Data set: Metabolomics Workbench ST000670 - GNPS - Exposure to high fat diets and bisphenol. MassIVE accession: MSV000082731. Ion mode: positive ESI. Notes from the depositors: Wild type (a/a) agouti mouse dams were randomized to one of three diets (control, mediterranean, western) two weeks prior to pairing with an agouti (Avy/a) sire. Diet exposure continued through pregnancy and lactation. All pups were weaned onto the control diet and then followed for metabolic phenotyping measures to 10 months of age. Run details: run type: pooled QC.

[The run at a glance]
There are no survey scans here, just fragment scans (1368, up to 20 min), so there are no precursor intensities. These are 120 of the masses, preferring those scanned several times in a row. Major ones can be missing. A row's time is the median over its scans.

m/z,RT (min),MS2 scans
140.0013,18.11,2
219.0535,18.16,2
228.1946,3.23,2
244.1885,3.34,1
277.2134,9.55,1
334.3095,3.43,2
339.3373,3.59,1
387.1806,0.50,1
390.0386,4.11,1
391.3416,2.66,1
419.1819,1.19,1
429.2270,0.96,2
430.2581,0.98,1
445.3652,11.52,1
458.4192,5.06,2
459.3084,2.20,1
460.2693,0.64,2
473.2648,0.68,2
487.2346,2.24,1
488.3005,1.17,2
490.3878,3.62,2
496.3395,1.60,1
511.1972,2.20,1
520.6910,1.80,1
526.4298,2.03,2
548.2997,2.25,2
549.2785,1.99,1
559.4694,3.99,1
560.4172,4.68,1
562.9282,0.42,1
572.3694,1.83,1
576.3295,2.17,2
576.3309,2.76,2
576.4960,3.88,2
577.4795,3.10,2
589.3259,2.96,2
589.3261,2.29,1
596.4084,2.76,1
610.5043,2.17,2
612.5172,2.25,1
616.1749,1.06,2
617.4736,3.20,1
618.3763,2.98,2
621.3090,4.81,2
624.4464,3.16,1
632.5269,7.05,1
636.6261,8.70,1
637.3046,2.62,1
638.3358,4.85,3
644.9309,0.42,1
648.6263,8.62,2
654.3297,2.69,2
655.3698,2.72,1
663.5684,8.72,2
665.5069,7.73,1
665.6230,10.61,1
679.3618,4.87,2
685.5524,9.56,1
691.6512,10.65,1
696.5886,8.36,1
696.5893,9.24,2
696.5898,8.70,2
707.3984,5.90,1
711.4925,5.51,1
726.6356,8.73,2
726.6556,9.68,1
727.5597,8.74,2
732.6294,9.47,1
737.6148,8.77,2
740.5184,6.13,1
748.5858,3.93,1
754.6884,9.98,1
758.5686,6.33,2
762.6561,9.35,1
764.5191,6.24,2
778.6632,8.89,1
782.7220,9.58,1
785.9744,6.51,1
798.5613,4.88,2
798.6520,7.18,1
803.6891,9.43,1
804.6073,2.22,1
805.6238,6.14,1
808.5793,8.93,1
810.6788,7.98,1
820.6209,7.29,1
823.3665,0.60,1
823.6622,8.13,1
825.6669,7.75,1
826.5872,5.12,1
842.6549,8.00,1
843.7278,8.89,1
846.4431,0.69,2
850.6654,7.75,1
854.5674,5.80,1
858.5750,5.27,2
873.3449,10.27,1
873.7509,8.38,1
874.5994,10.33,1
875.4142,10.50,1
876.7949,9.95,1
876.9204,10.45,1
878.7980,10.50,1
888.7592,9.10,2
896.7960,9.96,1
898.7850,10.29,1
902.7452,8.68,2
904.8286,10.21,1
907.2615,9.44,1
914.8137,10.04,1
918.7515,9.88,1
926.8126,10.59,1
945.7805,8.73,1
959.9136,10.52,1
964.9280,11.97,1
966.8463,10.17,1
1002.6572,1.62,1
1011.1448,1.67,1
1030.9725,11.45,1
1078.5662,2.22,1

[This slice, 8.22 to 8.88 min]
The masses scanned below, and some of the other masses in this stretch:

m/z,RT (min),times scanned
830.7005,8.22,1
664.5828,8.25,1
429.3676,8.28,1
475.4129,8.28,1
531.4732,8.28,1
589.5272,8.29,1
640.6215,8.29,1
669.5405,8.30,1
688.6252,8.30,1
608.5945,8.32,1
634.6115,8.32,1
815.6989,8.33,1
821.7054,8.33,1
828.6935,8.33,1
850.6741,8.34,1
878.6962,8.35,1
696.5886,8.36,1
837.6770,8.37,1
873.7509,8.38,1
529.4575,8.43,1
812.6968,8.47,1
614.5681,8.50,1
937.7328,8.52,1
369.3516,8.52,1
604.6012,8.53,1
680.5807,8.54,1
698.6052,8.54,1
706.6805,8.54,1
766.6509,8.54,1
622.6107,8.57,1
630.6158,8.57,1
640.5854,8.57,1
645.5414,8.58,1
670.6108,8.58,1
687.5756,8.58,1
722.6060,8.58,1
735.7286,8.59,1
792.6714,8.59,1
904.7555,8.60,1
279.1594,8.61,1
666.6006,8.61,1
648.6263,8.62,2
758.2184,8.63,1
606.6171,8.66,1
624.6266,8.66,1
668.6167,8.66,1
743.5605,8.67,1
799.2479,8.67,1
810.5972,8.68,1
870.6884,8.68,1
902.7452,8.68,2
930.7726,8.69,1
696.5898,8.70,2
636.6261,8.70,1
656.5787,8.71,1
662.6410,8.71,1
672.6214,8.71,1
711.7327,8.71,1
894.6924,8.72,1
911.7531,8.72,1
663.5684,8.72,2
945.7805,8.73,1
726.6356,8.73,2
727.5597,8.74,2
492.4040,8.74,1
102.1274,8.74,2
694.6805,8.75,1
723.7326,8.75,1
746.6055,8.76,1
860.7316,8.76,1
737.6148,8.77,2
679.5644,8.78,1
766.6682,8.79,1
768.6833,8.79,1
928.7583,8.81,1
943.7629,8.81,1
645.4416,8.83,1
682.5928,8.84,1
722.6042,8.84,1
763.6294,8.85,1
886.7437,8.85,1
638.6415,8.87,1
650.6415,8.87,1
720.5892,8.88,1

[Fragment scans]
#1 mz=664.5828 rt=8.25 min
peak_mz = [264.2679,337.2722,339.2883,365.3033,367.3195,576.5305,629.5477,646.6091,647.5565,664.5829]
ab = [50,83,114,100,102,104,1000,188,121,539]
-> Tentative: DG 38:3 (C41H74O5, [M+NH4]+). Sum composition; the individual chains are not resolved. Class: diacylglycerol.
Peaks: m/z 337.2722 C21H37O3+; m/z 339.2883 C21H39O3+; m/z 365.3033 C23H41O3+; m/z 367.3195 C23H43O3+; m/z 629.5477 C41H73O4+; m/z 664.5829 precursor

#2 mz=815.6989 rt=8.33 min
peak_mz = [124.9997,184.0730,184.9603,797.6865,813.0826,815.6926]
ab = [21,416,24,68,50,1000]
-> SM 42:1;O2, C47H95N2O6P, [M+H]+; sphingomyelin by its class-specific fragments.
Peaks: m/z 124.9997 C2H6O4P+; m/z 184.0730 C5H15NO4P+; m/z 797.6865 C47H94N2O5P+; m/z 815.6926 precursor

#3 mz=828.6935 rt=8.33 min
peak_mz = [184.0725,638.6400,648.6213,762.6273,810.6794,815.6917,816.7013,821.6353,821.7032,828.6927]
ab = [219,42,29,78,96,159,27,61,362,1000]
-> Best ion formula, uncertain: C47H95N3O6P+.

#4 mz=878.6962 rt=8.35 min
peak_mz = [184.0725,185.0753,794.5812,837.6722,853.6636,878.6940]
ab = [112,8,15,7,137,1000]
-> Lipid: PC O-44:5 (C52H96NO7P, [M+H]+).
Peaks: m/z 184.0725 C5H15NO4P+; m/z 837.6722 C50H94O7P+; m/z 878.6940 precursor

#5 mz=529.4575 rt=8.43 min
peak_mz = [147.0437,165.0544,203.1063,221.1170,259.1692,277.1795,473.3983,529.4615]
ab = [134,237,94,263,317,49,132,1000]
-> Tentatively CCCCCCCCCCCCCCCCCCOC(=O)C=Cc1cc(C(C)(C)C)c(O)c(C(C)(C)C)c1 or a related isomer (C35H60O3, [M+H]+).
Peaks: m/z 147.0437 C9H7O2+; m/z 165.0544 C9H9O3+; m/z 203.1063 C13H15O2+; m/z 221.1170 C13H17O3+; m/z 259.1692 C17H23O2+; m/z 277.1795 C17H25O3+; m/z 473.3983 C31H53O3+; m/z 529.4615 precursor

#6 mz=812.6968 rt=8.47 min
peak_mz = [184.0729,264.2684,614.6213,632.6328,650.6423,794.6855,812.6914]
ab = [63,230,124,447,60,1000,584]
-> [M+H]+ of C48H93NO8. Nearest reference: HexCer 18:1;O2/24:0; the fit is partial. Compound class: hexosylceramide.
Peaks: m/z 264.2684 C18H34N+; m/z 632.6328 C42H82NO2+; m/z 794.6855 C48H92NO7+; m/z 812.6914 precursor

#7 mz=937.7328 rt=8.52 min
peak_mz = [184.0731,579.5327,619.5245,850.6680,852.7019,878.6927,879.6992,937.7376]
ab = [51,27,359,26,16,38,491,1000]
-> Likely the lipid PC 46:5 (C54H98NO8P, [M+NH4]+).
Peaks: m/z 184.0731 C5H15NO4P+; m/z 579.5327 C37H71O4+; m/z 850.6680 C50H93NO7P+; m/z 879.6992 C51H96N2O7P+; m/z 937.7376 precursor

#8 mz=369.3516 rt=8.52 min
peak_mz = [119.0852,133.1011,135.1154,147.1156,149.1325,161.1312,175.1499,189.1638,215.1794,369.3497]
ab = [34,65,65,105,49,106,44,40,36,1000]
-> The ion is C27H45+. Possibly formed in the source.

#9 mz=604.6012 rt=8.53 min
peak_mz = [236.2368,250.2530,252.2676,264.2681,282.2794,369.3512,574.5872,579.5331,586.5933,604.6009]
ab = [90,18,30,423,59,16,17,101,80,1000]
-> The ion is C40H78NO2+. Likely class: Sphingolipids.
Peaks: m/z 236.2368 C16H30N+; m/z 250.2530 C17H32N+; m/z 252.2676 C17H34N+; m/z 264.2681 C18H34N+; m/z 282.2794 C18H36NO+; m/z 586.5933 C40H76NO+; m/z 604.6009 precursor

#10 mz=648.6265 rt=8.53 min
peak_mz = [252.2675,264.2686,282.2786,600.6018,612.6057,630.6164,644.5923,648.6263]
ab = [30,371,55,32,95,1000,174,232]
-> ceramide; Cer 18:1;O2/24:1; C42H81NO3; [M+H]+.
Peaks: m/z 264.2686 C18H34N+; m/z 282.2786 C18H36NO+; m/z 612.6057 C42H78NO+; m/z 630.6164 C42H80NO2+; m/z 648.6263 precursor

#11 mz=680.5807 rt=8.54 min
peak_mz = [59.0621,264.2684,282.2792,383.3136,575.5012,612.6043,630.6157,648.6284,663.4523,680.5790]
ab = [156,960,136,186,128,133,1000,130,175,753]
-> Best ion formula, uncertain: C41H78NO6+.
Peaks: m/z 264.2684 C18H34N+; m/z 282.2792 C18H36NO+; m/z 383.3136 C23H43O4+; m/z 575.5012 C37H67O4+; m/z 680.5790 precursor

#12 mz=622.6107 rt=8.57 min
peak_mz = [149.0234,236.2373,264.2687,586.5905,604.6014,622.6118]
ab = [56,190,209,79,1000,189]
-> Likely formula C40H79NO3 ([M+H]+, ion C40H80NO3+). Likely class: Sphingolipids.
Peaks: m/z 236.2373 C16H30N+; m/z 264.2687 C18H34N+; m/z 586.5905 C40H76NO+; m/z 604.6014 C40H78NO2+; m/z 622.6118 precursor

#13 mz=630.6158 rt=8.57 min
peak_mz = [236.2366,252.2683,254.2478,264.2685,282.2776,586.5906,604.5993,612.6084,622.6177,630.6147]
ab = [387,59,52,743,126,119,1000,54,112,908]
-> The ion is C42H80NO2+. Likely class: Sphingolipids. This scan alone may not settle the call.
Peaks: m/z 236.2366 C16H30N+; m/z 252.2683 C17H34N+; m/z 254.2478 C16H32NO+; m/z 264.2685 C18H34N+; m/z 282.2776 C18H36NO+; m/z 586.5906 C40H76NO+; m/z 604.5993 C40H78NO2+; m/z 612.6084 C42H78NO+; m/z 630.6147 precursor

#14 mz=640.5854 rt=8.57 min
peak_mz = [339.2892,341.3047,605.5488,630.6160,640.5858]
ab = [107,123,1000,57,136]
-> Likely formula C39H74O5 ([M+NH4]+, ion C39H78NO5+).
Peaks: m/z 339.2892 C21H39O3+; m/z 341.3047 C21H41O3+; m/z 605.5488 C39H73O4+; m/z 640.5858 precursor

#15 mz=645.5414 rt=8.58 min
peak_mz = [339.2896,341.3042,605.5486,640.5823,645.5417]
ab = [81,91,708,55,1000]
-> Comes out with scan 14, and together they fit one molecule, C39H74O5, as [M+NH4]+ there and [M+Na]+ here. So this ion is probably C39H74NaO5+.
Peaks: m/z 339.2896 C21H39O3+; m/z 341.3042 C21H41O3+; m/z 645.5417 precursor

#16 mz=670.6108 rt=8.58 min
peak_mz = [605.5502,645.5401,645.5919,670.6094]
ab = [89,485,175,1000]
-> Comes out with scan 10, and together they fit one molecule, C42H81NO3, as [M+H]+ there and [M+Na]+ here. So this ion is probably C42H81NNaO3+.

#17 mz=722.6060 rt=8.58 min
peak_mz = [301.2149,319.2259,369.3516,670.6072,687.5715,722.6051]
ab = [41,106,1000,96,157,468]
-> [M+NH4]+ of CE 20:4;O2, C47H76O4.
Peaks: m/z 301.2149 C20H29O2+; m/z 319.2259 C20H31O3+; m/z 369.3516 C27H45+; m/z 687.5715 C47H75O3+; m/z 722.6051 precursor

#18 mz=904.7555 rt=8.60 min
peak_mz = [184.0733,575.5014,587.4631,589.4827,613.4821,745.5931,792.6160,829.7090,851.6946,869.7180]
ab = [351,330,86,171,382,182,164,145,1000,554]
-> Precursor loses H2O + NH3 to 869.7180. No confident formula. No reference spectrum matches.

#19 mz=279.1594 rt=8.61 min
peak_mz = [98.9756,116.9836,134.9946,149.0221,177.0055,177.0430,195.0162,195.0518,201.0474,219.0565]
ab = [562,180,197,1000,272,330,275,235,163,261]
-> The ion is C16H23O4+. Much of the strong signal is not assigned to this ion.

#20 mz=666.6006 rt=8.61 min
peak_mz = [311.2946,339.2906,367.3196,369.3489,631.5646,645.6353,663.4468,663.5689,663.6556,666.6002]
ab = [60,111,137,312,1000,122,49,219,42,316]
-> Likely formula C41H76O5 ([M+NH4]+, ion C41H80NO5+). Likely class: Glycerolipids. This scan alone may not settle the call.
Peaks: m/z 311.2946 C20H39O2+; m/z 339.2906 C21H39O3+; m/z 367.3196 C23H43O3+; m/z 631.5646 C41H75O4+; m/z 666.6002 precursor

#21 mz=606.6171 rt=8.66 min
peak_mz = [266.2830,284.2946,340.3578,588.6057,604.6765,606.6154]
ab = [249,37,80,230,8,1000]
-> The ion is C40H80NO2+.
Peaks: m/z 266.2830 C18H36N+; m/z 284.2946 C18H38NO+; m/z 340.3578 C22H46NO+; m/z 588.6057 C40H78NO+; m/z 606.6154 precursor

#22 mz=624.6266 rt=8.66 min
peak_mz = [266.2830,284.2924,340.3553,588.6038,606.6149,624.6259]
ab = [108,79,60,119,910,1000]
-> The ion is C40H82NO3+. This scan alone may not settle the call.

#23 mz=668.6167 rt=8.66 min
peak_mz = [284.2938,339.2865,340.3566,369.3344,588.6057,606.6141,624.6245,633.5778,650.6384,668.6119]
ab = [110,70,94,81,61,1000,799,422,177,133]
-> Best ion formula, uncertain: C41H82NO5+. This scan alone may not settle the call.

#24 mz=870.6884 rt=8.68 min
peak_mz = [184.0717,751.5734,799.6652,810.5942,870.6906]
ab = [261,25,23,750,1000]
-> Best ion formula, uncertain: C50H97NO8P+.

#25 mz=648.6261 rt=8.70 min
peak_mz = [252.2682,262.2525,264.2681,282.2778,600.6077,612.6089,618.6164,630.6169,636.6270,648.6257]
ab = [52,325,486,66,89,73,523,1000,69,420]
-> [M+H]+ of Cer 42:2;O2, C42H81NO3 (rule-based lipid annotation).
Peaks: m/z 252.2682 C17H34N+; m/z 262.2525 C18H32N+; m/z 264.2681 C18H34N+; m/z 282.2778 C18H36NO+; m/z 600.6077 C41H78NO+; m/z 612.6089 C42H78NO+; m/z 618.6164 C41H80NO2+; m/z 630.6169 C42H80NO2+; m/z 648.6257 precursor

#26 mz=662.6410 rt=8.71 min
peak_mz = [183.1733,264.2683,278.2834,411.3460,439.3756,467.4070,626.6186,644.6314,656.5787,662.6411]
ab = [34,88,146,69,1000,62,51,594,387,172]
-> The ion is C43H84NO3+.

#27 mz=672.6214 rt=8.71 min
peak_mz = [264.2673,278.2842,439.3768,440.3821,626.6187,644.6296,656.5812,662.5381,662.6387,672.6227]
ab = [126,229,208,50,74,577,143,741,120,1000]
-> Reads as inorganic or metal-containing ion.

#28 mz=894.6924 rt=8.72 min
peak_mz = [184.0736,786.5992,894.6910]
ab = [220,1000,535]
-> Likely formula C52H96NO8P ([M+H]+, ion C52H97NO8P+).
Peaks: m/z 184.0736 C5H15NO4P+; m/z 786.5992 C44H85NO8P+; m/z 894.6910 precursor

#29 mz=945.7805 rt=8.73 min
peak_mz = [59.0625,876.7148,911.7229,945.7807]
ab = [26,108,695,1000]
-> Best ion formula, uncertain: C57H105N2O8+. This ion alone may not settle the call.

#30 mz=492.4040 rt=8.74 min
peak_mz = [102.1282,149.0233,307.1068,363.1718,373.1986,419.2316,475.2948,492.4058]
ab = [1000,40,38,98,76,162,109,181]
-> Best ion formula, uncertain: C30H54NO4+. This scan alone may not settle the call.
Peaks: m/z 102.1282 C6H16N+; m/z 492.4058 precursor

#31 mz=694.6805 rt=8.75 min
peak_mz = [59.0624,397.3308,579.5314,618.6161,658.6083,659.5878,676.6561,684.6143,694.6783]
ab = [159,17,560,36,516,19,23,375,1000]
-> Reads as inorganic or metal-containing ion.

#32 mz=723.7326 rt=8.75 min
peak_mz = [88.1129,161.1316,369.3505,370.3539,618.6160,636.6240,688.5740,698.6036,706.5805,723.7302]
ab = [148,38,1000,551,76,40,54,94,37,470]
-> Small ions: 88.1129 C5H14N+. Ranked ion formulas (unconfirmed): C46H95N2O3+ 0.47. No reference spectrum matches.

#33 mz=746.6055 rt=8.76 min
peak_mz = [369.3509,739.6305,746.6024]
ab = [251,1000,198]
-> The ion is C49H80NO4+. This scan alone may not settle the call. Much of the strong signal is not assigned to this ion.

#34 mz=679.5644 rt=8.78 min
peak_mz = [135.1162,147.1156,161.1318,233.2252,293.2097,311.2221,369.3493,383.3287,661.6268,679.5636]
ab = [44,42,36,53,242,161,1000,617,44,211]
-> The ion is C45H75O4+. This scan alone may not settle the call.
Peaks: m/z 135.1162 C10H15+; m/z 233.2252 C17H29+; m/z 293.2097 C18H29O3+; m/z 311.2221 C18H31O4+; m/z 383.3287 C27H43O+; m/z 679.5636 precursor

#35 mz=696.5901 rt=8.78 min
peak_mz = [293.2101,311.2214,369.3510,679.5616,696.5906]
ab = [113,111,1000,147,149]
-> Likely formula C45H74O4 ([M+NH4]+, ion C45H78NO4+). Likely class: Steroids and steroid derivatives.
Peaks: m/z 293.2101 C18H29O3+; m/z 311.2214 C18H31O4+; m/z 369.3510 C27H45+; m/z 696.5906 precursor

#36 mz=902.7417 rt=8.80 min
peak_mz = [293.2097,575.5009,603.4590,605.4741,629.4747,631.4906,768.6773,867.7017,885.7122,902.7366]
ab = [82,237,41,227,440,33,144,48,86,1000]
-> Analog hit: TG 50:4;O2 | [M+NH4]+ | delta +26.0157 | +C2H2. Likely C55H96O8, observed as [M+NH4]+. Treat the relationship as a lead only.
Peaks: m/z 293.2097 C18H29O3+; m/z 575.5009 C37H67O4+; m/z 603.4590 C37H63O6+; m/z 629.4747 C39H65O6+; m/z 631.4906 C39H67O6+; m/z 902.7366 precursor

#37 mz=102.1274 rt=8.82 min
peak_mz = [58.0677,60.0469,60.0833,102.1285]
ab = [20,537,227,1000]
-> Best ion formula, uncertain: C6H16N+. Possibly formed in the source.

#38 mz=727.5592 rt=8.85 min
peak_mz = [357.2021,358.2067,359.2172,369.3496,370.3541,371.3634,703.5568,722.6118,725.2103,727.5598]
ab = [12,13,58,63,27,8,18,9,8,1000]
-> Best ion formula, uncertain: C47H76NaO4+. This ion alone may not settle the call.

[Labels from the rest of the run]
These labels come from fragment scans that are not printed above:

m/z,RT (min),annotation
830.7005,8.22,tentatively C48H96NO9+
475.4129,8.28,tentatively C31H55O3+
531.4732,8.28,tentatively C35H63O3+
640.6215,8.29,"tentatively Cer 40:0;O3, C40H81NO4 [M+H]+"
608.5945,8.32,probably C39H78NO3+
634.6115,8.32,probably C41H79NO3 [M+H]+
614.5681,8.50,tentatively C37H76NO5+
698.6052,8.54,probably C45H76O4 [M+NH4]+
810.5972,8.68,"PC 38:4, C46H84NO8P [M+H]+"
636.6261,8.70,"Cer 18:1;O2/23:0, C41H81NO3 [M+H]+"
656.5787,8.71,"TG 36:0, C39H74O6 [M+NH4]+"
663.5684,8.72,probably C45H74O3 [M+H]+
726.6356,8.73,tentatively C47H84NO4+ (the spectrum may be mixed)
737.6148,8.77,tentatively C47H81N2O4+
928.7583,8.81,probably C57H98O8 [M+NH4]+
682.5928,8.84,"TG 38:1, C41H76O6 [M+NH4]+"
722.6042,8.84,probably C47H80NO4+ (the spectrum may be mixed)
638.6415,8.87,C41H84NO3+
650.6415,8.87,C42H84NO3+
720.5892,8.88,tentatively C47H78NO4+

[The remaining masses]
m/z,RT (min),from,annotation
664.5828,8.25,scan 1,"tentatively DG 38:3 or an isomer, C41H74O5 [M+NH4]+"
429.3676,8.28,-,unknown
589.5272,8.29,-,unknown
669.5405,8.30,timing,probably [M+Na]+ of the molecule that gives 664.5828 (tentatively DG 38:3 or an isomer)
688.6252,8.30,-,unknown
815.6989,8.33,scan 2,"SM 42:1;O2, C47H95N2O6P [M+H]+"
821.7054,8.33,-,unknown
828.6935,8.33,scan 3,tentatively C47H95N3O6P+
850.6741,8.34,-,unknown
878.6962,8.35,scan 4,"PC O-44:5, C52H96NO7P [M+H]+"
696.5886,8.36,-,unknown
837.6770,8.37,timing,probably [M+Na]+ of the molecule that gives 815.6989 (SM 42:1;O2)
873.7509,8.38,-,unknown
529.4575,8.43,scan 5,"tentatively CCCCCCCCCCCCCCCCCCOC(=O)C=Cc1cc(C(C)(C)C)c(O)c(C(C)(C)C)c1 or an isomer, C35H60O3 [M+H]+, usually a lab contaminant"
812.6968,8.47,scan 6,"tentatively HexCer 18:1;O2/24:0 or an isomer, C48H93NO8 [M+H]+"
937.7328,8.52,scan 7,"likely PC 46:5, C54H98NO8P [M+NH4]+"
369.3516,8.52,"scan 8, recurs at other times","probably C27H45+ (perhaps background, or a peak's tail)"
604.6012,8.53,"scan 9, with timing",probably [M+H-H2O]+ of the molecule that gives 622.6107 (C40H79NO3)
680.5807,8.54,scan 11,tentatively C41H78NO6+
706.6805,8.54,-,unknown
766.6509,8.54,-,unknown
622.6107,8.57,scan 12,probably C40H79NO3 [M+H]+
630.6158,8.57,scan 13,probably C42H80NO2+
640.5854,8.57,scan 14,probably C39H74O5 [M+NH4]+
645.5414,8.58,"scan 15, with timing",probably [M+Na]+ of the molecule that gives 640.5854 (C39H74O5)
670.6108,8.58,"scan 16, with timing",probably [M+Na]+ of the molecule that gives 648.6263 (Cer 18:1;O2/24:1)
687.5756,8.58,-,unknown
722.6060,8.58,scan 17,"CE 20:4;O2, C47H76O4 [M+NH4]+"
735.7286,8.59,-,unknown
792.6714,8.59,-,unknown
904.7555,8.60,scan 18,unknown
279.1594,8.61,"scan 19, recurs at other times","probably C16H23O4+ (the spectrum may be mixed) (perhaps background, or a peak's tail)"
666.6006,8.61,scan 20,probably C41H76O5 [M+NH4]+
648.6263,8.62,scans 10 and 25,"Cer 18:1;O2/24:1, C42H81NO3 [M+H]+"
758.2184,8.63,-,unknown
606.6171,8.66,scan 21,C40H80NO2+
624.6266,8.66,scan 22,probably C40H82NO3+
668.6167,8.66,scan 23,tentatively C41H82NO5+
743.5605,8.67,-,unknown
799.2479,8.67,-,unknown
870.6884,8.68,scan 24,tentatively C50H97NO8P+
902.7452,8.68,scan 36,probably C55H96O8 [M+NH4]+
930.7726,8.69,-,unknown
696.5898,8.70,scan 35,probably C45H74O4 [M+NH4]+
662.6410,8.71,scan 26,probably C43H84NO3+
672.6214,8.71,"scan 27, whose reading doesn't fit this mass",unknown
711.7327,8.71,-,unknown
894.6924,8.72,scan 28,probably C52H96NO8P [M+H]+
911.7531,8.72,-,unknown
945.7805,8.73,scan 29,tentatively C57H105N2O8+
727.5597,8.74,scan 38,tentatively C47H76NaO4+
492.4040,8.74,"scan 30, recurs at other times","tentatively C30H54NO4+ (perhaps background, or a peak's tail)"
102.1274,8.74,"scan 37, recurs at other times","tentatively C6H16N+ (perhaps background, or a peak's tail)"
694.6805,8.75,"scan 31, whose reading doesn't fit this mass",unknown
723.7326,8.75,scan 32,unknown
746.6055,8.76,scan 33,probably C49H80NO4+ (the spectrum may be mixed)
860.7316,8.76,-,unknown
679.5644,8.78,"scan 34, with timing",probably [M+H]+ of the molecule that gives 696.5898 (C45H74O4)
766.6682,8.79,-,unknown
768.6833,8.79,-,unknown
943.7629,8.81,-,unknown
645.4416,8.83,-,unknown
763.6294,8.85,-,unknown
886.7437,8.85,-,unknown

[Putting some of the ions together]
- At 8.25 min, 2 masses probably come from one molecule, tentatively DG 38:3 or an isomer (C41H74O5): 664.5828 [M+NH4]+ and 669.5405 [M+Na]+.
- At 8.33 min, 2 masses probably come from one molecule, SM 42:1;O2 (C47H95N2O6P): 815.6989 [M+H]+ and 837.6770 [M+Na]+.
- At 8.57 min, 2 masses probably come from one molecule, C40H79NO3: 622.6107 [M+H]+ and 604.6012 [M+H-H2O]+.
- At 8.57 min, 2 masses probably come from one molecule, C39H74O5: 640.5854 [M+NH4]+ and 645.5414 [M+Na]+.
- At 8.62 min, 2 masses probably come from one molecule, Cer 18:1;O2/24:1 (C42H81NO3): 648.6263 [M+H]+ and 670.6108 [M+Na]+.
- At 8.70 min, 2 masses probably come from one molecule, C45H74O4: 696.5898 [M+NH4]+ and 679.5644 [M+H]+.